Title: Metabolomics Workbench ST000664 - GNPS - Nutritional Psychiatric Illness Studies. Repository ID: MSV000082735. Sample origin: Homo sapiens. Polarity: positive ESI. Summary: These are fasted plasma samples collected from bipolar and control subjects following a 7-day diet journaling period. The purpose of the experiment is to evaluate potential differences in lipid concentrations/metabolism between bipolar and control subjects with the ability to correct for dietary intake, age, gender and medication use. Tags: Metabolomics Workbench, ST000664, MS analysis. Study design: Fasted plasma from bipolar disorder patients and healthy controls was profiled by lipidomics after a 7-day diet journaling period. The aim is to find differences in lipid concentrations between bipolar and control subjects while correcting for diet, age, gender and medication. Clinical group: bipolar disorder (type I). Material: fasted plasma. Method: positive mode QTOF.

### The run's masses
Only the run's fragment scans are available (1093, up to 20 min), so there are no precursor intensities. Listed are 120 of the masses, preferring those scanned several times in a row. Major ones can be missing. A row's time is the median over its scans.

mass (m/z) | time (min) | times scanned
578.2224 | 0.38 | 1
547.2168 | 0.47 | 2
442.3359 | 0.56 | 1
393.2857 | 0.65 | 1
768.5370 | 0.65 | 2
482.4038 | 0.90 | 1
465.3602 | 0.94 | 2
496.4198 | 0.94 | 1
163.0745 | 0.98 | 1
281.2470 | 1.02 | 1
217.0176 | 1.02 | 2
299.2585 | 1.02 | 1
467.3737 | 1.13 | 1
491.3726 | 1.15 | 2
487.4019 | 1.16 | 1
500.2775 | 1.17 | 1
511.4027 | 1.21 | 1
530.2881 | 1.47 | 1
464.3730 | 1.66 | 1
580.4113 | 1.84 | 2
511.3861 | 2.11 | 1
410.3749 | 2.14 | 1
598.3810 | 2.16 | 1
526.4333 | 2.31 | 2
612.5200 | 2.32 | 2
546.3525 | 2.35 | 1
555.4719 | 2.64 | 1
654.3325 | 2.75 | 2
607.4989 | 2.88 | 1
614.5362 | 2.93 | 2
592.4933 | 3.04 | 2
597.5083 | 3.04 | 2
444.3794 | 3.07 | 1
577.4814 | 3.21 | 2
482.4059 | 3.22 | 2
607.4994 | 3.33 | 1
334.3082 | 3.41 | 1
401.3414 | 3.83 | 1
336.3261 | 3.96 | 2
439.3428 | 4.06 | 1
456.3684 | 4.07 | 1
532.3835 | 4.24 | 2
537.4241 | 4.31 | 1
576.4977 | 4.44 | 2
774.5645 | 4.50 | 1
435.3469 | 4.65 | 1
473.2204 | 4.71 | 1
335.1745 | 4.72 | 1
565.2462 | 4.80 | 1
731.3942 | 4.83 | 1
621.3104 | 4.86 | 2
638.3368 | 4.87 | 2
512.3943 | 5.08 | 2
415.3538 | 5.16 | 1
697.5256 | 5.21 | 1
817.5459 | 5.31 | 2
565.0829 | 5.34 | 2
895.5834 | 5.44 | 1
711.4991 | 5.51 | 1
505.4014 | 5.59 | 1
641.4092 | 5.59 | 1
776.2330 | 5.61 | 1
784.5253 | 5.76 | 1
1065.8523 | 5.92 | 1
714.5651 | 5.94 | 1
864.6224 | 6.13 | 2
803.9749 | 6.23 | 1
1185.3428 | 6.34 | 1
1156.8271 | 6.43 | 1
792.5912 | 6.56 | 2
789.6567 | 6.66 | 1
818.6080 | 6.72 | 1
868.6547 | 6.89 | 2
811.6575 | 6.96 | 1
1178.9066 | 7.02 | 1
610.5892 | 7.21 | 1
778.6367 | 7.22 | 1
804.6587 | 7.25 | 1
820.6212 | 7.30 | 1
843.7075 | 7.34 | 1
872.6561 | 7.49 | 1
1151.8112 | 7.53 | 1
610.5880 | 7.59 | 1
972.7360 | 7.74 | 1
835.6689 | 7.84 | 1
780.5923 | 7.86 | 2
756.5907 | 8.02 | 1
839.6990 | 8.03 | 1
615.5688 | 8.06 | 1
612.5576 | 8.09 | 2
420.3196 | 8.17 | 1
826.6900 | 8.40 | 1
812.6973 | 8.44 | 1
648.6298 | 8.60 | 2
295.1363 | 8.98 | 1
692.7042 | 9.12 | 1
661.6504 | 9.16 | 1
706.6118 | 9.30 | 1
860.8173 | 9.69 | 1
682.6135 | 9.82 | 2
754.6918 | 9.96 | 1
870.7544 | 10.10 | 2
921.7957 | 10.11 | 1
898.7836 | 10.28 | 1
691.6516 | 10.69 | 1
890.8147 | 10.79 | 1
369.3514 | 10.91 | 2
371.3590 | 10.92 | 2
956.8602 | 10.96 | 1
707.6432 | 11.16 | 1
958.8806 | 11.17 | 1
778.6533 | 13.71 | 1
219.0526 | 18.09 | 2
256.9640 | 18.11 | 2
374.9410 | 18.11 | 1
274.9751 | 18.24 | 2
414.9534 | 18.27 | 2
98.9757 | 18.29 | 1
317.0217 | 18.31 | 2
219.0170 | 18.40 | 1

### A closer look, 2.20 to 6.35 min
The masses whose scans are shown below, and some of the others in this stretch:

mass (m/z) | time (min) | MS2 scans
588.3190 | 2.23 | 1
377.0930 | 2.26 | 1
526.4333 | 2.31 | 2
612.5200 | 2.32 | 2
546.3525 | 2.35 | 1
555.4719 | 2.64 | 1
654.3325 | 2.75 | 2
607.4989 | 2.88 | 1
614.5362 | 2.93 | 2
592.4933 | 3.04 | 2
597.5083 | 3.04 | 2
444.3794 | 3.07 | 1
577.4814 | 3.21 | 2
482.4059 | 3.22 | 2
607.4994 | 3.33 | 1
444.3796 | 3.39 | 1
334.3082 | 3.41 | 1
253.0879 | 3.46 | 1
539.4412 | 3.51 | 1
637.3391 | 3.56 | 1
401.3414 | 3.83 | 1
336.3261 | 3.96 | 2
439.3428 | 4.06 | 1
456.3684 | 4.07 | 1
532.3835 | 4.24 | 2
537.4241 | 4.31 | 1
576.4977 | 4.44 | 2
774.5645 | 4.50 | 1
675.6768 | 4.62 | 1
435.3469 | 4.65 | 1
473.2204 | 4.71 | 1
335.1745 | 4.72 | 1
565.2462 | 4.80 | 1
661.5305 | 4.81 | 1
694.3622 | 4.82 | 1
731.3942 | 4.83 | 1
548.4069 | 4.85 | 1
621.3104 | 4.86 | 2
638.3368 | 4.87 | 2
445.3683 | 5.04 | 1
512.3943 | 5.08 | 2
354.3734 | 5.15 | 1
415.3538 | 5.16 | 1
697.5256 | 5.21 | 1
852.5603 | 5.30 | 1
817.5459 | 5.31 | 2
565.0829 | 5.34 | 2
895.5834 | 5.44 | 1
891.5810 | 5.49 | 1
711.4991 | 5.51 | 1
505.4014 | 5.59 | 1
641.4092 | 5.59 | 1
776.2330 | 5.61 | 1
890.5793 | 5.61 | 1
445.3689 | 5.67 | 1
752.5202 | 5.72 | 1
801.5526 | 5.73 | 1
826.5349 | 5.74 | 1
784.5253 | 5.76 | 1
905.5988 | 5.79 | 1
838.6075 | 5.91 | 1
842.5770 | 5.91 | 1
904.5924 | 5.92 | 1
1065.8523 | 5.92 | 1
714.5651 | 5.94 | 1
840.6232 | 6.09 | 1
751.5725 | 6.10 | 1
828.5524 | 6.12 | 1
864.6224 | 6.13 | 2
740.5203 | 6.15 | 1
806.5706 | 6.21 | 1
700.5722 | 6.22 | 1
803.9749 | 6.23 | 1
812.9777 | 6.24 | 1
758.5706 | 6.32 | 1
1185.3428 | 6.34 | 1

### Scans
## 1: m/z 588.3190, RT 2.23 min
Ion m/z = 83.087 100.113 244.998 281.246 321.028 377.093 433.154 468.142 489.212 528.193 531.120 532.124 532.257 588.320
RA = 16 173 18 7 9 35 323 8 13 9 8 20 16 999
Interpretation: Fragments with one fitting formula: 100.113 C6H14N+, 83.087 C6H11+.

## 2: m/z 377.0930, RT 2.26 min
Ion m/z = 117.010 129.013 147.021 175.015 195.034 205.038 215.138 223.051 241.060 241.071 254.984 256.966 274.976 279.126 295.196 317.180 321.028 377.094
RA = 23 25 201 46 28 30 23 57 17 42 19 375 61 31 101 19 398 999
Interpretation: Likely iron adduct ion: FeC17H23NO5+.

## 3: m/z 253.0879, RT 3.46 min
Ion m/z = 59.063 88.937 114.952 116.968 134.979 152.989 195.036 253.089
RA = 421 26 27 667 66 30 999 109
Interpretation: Best ion formula, uncertain: C16H13O3+. May be an in-source fragment. Much of the strong signal is not assigned to this ion.

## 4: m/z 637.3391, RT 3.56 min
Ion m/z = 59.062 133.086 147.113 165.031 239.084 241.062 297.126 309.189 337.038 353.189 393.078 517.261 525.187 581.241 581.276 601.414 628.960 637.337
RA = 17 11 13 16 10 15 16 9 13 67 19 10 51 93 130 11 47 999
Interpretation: Neutral losses: C4H8 to 581.276. Fragments with one fitting formula: 147.113 C6H15N2O2+.

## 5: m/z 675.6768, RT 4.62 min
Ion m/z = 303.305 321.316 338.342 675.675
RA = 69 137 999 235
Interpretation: Composition C44H87N2O2+; not identified further.
Peaks: 303.305 C22H39+; 321.316 C22H41O+; 338.342 C22H44NO+; 675.675 precursor

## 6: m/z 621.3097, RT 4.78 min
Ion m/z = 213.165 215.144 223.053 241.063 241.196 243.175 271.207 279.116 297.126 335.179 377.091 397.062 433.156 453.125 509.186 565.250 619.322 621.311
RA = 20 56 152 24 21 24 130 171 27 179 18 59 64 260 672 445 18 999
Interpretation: Ion C33H51O7P2+, likely [M+H]+ of C33H50O7P2; structure open.
Peaks: 215.144 C15H19O+; 223.053 C11H12O3P+; 271.207 C19H27O+; 397.062 C17H19O7P2+; 433.156 C19H31O7P2+; 453.125 C21H27O7P2+; 509.186 C25H35O7P2+; 565.250 C29H43O7P2+ loss of C4H8; 621.311 precursor

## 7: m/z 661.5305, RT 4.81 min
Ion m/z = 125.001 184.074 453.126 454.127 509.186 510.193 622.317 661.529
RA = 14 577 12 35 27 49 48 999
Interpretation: Level 3: SM 31:1;O2 | C36H73N2O6P | [M+H]+.
Peaks: 184.074 C5H15NO4P+; 661.529 precursor

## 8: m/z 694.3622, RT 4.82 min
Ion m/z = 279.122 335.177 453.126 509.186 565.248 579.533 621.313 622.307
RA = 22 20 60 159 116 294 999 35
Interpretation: Candidate ion formulas, none certain: C32H56NO15+ 0.08.

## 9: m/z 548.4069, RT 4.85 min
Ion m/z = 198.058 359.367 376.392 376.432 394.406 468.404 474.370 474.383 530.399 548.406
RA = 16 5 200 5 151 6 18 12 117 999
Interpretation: Neutral losses: H2O to 530.399. Candidate ion formulas, none certain: C31H54N3O5+ 0.64. If right, neutral C31H53N3O5, [M+H]+. Under C31H54N3O5+: assigned ions: 530.399 C31H52N3O4+, 474.370 C28H48N3O3+, 376.392 C26H50N+.

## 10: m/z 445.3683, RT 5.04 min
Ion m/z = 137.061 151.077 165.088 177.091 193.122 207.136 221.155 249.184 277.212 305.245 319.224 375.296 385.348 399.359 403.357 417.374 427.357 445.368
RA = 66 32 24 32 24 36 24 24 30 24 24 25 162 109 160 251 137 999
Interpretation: Composition C29H49O3+; not identified further.
Peaks: 137.061 C8H9O2+; 177.091 C11H13O2+; 193.122 C12H17O2+; 221.155 C14H21O2+; 249.184 C16H25O2+; 385.348 C27H45O+ loss of C2H4O2; 403.357 C27H47O2+ loss of C2H2O; 417.374 C28H49O2+ loss of CO; 427.357 C29H47O2+ loss of H2O; 445.368 precursor

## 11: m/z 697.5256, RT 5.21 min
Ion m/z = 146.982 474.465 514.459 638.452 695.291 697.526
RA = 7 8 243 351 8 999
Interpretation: Lipid SM 32:1;O2 (C37H75N2O6P, [M+Na]+); chains and positions are not fixed.
Peaks: 638.452 C34H66NNaO6P+ loss of C3H9N; 697.526 precursor

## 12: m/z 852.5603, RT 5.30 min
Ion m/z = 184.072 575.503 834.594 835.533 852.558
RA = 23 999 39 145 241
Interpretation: PI 34:2, C43H79O13P, [M+NH4]+; phosphatidylinositol by its class-specific fragments.
Peaks: 575.503 C37H67O4+; 835.533 C43H80O13P+ loss of NH3; 852.558 precursor

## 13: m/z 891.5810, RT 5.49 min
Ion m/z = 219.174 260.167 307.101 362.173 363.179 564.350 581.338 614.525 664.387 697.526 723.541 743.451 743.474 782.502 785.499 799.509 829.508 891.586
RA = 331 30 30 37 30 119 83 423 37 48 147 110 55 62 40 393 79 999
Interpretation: Best ion formula, uncertain: C46H85NO13P+. What was isolated is the M+1 isotope of that ion.

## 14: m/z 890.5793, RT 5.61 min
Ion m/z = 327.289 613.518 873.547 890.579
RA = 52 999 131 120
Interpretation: Ion C46H85NO13P+, likely [M+NH4]+ of C46H81O13P; structure open.
Peaks: 327.289 C20H39O3+; 613.518 C40H69O4+; 873.547 C46H82O13P+ loss of NH3; 890.579 precursor

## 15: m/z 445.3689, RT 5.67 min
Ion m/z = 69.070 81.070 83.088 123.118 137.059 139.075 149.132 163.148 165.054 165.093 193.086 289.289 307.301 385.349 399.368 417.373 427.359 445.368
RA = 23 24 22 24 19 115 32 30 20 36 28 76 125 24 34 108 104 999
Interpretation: Composition C29H49O3+; not identified further.
Peaks: 69.070 C5H9+; 81.070 C6H9+; 139.075 C8H11O2+; 149.132 C11H17+; 163.148 C12H19+; 165.054 C9H9O3+; 193.086 C11H13O3+; 289.289 C21H37+; 307.301 C21H39O+; 385.349 C27H45O+ loss of C2H4O2; 417.373 C28H49O2+ loss of CO; 427.359 C29H47O2+ loss of H2O; 445.368 precursor

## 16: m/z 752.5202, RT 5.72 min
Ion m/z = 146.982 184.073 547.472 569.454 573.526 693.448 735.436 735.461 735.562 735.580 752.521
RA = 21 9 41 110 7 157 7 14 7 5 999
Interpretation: Ion C40H76NNaO8P+, likely [M+Na]+ of C40H76NO8P; structure open. Likely class: Glycerophospholipids.
Peaks: 146.982 C2H5NaO4P+; 693.448 C37H67NaO8P+ loss of C3H9N; 752.521 precursor

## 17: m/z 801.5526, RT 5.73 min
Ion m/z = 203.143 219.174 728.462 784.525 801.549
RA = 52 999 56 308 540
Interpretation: Tentatively Irganox 3114, CC(C)(C)c1cc(Cn2c(=O)n(Cc3cc(C(C)(C)C)c(O)c(C(C)(C)C)c3)c(=O)n(Cc3cc(C(C)(C)C)c(O)c(C(C)(C)C)c3)c2=O)cc(C(C)(C)C)c1O (C48H69N3O6, [M+NH4]+).
Structure candidates for C48H69N3O6 [M+NH4]+, most likely first: 0.66 Irganox 3114, CC(C)(C)c1cc(Cn2c(=O)n(Cc3cc(C(C)(C)C)c(O)c(C(C)(C)C)c3)c(=O)n(Cc3cc(C(C)(C)C)c(O)c(C(C)(C)C)c3)c2=O)cc(C(C)(C)C)c1O; 0.34 something else
Peaks: 203.143 C14H19O+; 219.174 C15H23O+; 728.462 C44H62N3O6+ loss of C4H11N; 784.525 C48H70N3O6+ loss of NH3; 801.549 precursor

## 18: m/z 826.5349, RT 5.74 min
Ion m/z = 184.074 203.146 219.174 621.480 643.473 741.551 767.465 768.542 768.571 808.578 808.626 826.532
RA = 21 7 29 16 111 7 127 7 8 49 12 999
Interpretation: Ion C46H78NNaO8P+, likely [M+Na]+ of C46H78NO8P; structure open. Likely class: Glycerophospholipids.
Peaks: 219.174 C15H23O+; 767.465 C43H69NaO8P+ loss of C3H9N; 826.532 precursor

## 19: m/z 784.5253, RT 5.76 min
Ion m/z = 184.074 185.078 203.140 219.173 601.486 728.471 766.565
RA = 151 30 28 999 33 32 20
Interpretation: Appears at about the same time as scan 17, and the two masses fit one molecule, C48H69N3O6, as [M+NH4]+ there and [M+H]+ here. The ion is then C48H70N3O6+.

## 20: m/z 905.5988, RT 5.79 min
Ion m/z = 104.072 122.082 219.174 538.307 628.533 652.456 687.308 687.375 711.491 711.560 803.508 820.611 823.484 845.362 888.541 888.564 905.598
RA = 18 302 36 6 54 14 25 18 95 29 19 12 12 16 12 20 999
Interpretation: Best ion formula, uncertain: C47H87NO13P+. What was isolated is the M+1 isotope of that ion.

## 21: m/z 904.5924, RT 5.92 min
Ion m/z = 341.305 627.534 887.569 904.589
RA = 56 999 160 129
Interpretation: Ion C47H87NO13P+, likely [M+NH4]+ of C47H83O13P; structure open. Likely class: Glycerophospholipids.
Peaks: 341.305 C21H41O3+; 627.534 C41H71O4+; 887.569 C47H84O13P+ loss of NH3; 904.589 precursor

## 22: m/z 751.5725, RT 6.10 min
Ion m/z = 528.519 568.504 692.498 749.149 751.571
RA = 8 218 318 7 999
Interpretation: Lipid SM 36:2;O2 (C41H81N2O6P, [M+Na]+); chains and positions are not fixed.
Peaks: 692.498 C38H72NNaO6P+ loss of C3H9N; 751.571 precursor

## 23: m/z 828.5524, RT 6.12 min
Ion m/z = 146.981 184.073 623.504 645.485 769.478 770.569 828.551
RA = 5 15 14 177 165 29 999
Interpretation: Ion C46H80NNaO8P+, likely [M+Na]+ of C46H80NO8P; structure open.
Peaks: 769.478 C43H71NaO8P+ loss of C3H9N; 828.551 precursor

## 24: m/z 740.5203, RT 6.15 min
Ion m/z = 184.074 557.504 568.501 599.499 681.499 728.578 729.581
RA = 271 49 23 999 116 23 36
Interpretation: Composition C41H75NO8P+; not identified further.
Peaks: 184.074 C5H15NO4P+; 557.504 C34H70O3P+

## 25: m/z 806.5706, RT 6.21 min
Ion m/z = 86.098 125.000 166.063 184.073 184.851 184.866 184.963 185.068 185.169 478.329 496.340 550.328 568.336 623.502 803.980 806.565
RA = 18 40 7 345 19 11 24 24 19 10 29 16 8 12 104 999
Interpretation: [M+H]+ of PC 38:6, C46H80NO8P (rule-based lipid annotation).
Peaks: 125.000 C2H6O4P+; 184.073 C5H15NO4P+; 550.328 C30H49NO6P+; 806.565 precursor

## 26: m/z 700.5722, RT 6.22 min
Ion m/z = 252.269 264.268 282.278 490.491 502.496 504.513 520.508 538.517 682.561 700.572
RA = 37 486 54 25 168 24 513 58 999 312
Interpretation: The fragments point to hexosylceramide: HexCer 18:1;O2/16:0, C40H77NO8, [M+H]+.
Peaks: 264.268 C18H34N+; 282.278 C18H36NO+; 502.496 C34H64NO+; 520.508 C34H66NO2+; 538.517 C34H68NO3+; 682.561 C40H76NO7+ loss of H2O; 700.572 precursor

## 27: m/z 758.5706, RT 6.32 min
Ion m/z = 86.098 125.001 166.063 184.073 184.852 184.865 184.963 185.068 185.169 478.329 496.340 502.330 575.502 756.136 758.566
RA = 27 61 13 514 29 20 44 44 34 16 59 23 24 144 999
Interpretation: phosphatidylcholine; PC 34:2; C42H80NO8P; [M+H]+.
Peaks: 125.001 C2H6O4P+; 184.073 C5H15NO4P+; 496.340 C24H51NO7P+; 502.330 C26H49NO6P+; 575.502 C37H67O4+; 758.566 precursor

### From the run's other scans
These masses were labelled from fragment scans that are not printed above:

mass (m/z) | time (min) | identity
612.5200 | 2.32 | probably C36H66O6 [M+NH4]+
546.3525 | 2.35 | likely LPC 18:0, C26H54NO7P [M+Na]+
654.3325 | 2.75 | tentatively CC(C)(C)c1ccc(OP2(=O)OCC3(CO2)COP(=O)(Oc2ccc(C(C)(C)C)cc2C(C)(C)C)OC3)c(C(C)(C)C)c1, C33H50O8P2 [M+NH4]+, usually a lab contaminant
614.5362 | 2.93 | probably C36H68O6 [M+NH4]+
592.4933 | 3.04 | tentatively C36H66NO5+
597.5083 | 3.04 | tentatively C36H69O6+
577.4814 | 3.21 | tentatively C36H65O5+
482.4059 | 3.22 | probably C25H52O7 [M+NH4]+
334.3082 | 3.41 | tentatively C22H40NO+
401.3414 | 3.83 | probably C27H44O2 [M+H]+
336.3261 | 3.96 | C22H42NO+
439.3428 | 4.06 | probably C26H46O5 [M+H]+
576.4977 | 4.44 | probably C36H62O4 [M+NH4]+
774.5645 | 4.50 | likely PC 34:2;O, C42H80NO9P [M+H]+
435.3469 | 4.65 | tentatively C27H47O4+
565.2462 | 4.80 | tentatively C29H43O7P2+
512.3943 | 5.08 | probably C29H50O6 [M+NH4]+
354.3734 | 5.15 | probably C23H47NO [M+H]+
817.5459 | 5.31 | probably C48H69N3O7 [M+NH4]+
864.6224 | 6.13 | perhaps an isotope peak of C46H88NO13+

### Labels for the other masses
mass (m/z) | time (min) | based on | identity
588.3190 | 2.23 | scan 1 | unlabelled
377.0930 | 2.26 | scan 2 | probably an iron adduct ion
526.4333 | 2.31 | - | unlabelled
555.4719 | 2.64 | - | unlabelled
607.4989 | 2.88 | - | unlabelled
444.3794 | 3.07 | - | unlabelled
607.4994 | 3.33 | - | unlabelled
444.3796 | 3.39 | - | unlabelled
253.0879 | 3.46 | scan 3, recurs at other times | tentatively C16H13O3+ (the spectrum may be mixed) (perhaps background, or a peak's tail)
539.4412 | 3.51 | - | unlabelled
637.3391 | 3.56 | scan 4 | unlabelled
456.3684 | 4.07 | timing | probably [M+NH4]+ of the molecule that gives 439.3428 (C26H46O5)
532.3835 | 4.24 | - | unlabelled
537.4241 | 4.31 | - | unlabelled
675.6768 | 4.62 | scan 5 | C44H87N2O2+
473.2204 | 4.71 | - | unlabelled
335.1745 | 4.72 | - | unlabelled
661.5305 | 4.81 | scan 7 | SM 31:1;O2, C36H73N2O6P [M+H]+
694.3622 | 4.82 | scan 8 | unlabelled
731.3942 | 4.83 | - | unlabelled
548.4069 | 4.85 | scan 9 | unlabelled
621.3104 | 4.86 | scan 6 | probably C33H50O7P2 [M+H]+
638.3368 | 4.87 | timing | probably [M+NH4]+ of the molecule that gives 621.3104 (C33H50O7P2)
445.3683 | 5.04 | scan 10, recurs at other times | C29H49O3+ (perhaps background, or a peak's tail)
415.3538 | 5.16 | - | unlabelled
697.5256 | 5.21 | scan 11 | SM 32:1;O2, C37H75N2O6P [M+Na]+
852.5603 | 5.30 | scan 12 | PI 34:2, C43H79O13P [M+NH4]+
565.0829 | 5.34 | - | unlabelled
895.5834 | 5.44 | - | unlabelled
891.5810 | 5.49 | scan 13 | perhaps an isotope peak of C46H85NO13P+
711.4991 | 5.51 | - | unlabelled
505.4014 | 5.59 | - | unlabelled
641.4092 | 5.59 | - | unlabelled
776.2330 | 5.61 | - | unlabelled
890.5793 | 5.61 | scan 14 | probably C46H81O13P [M+NH4]+
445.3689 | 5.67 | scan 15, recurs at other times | C29H49O3+ (perhaps background, or a peak's tail)
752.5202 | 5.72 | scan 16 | probably C40H76NO8P [M+Na]+
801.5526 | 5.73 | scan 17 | tentatively Irganox 3114, C48H69N3O6 [M+NH4]+, usually a lab contaminant
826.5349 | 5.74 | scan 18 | probably C46H78NO8P [M+Na]+
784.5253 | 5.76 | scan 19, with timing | probably [M+H]+ of the molecule that gives 801.5526 (tentatively Irganox 3114), usually a lab contaminant
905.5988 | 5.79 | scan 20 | perhaps an isotope peak of C47H87NO13P+
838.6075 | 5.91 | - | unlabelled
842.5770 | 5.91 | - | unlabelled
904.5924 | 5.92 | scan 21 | probably C47H83O13P [M+NH4]+
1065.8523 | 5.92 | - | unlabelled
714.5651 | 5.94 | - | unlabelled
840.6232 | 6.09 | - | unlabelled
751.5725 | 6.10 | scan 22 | SM 36:2;O2, C41H81N2O6P [M+Na]+
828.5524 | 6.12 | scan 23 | probably C46H80NO8P [M+Na]+
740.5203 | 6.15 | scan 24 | C41H75NO8P+
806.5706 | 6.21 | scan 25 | PC 38:6, C46H80NO8P [M+H]+
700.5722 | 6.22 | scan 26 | HexCer 18:1;O2/16:0, C40H77NO8 [M+H]+
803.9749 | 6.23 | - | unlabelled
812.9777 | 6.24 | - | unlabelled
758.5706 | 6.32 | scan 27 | PC 34:2, C42H80NO8P [M+H]+
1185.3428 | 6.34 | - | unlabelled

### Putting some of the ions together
- At 4.06 min, 2 masses probably come from one molecule, C26H46O5: 439.3428 [M+H]+ and 456.3684 [M+NH4]+.
- At 4.86 min, 2 masses probably come from one molecule, C33H50O7P2: 621.3104 [M+H]+ and 638.3368 [M+NH4]+.
- At 5.73 min, 2 masses probably come from one molecule, tentatively Irganox 3114 (C48H69N3O6), usually a lab contaminant: 801.5526 [M+NH4]+ and 784.5253 [M+H]+.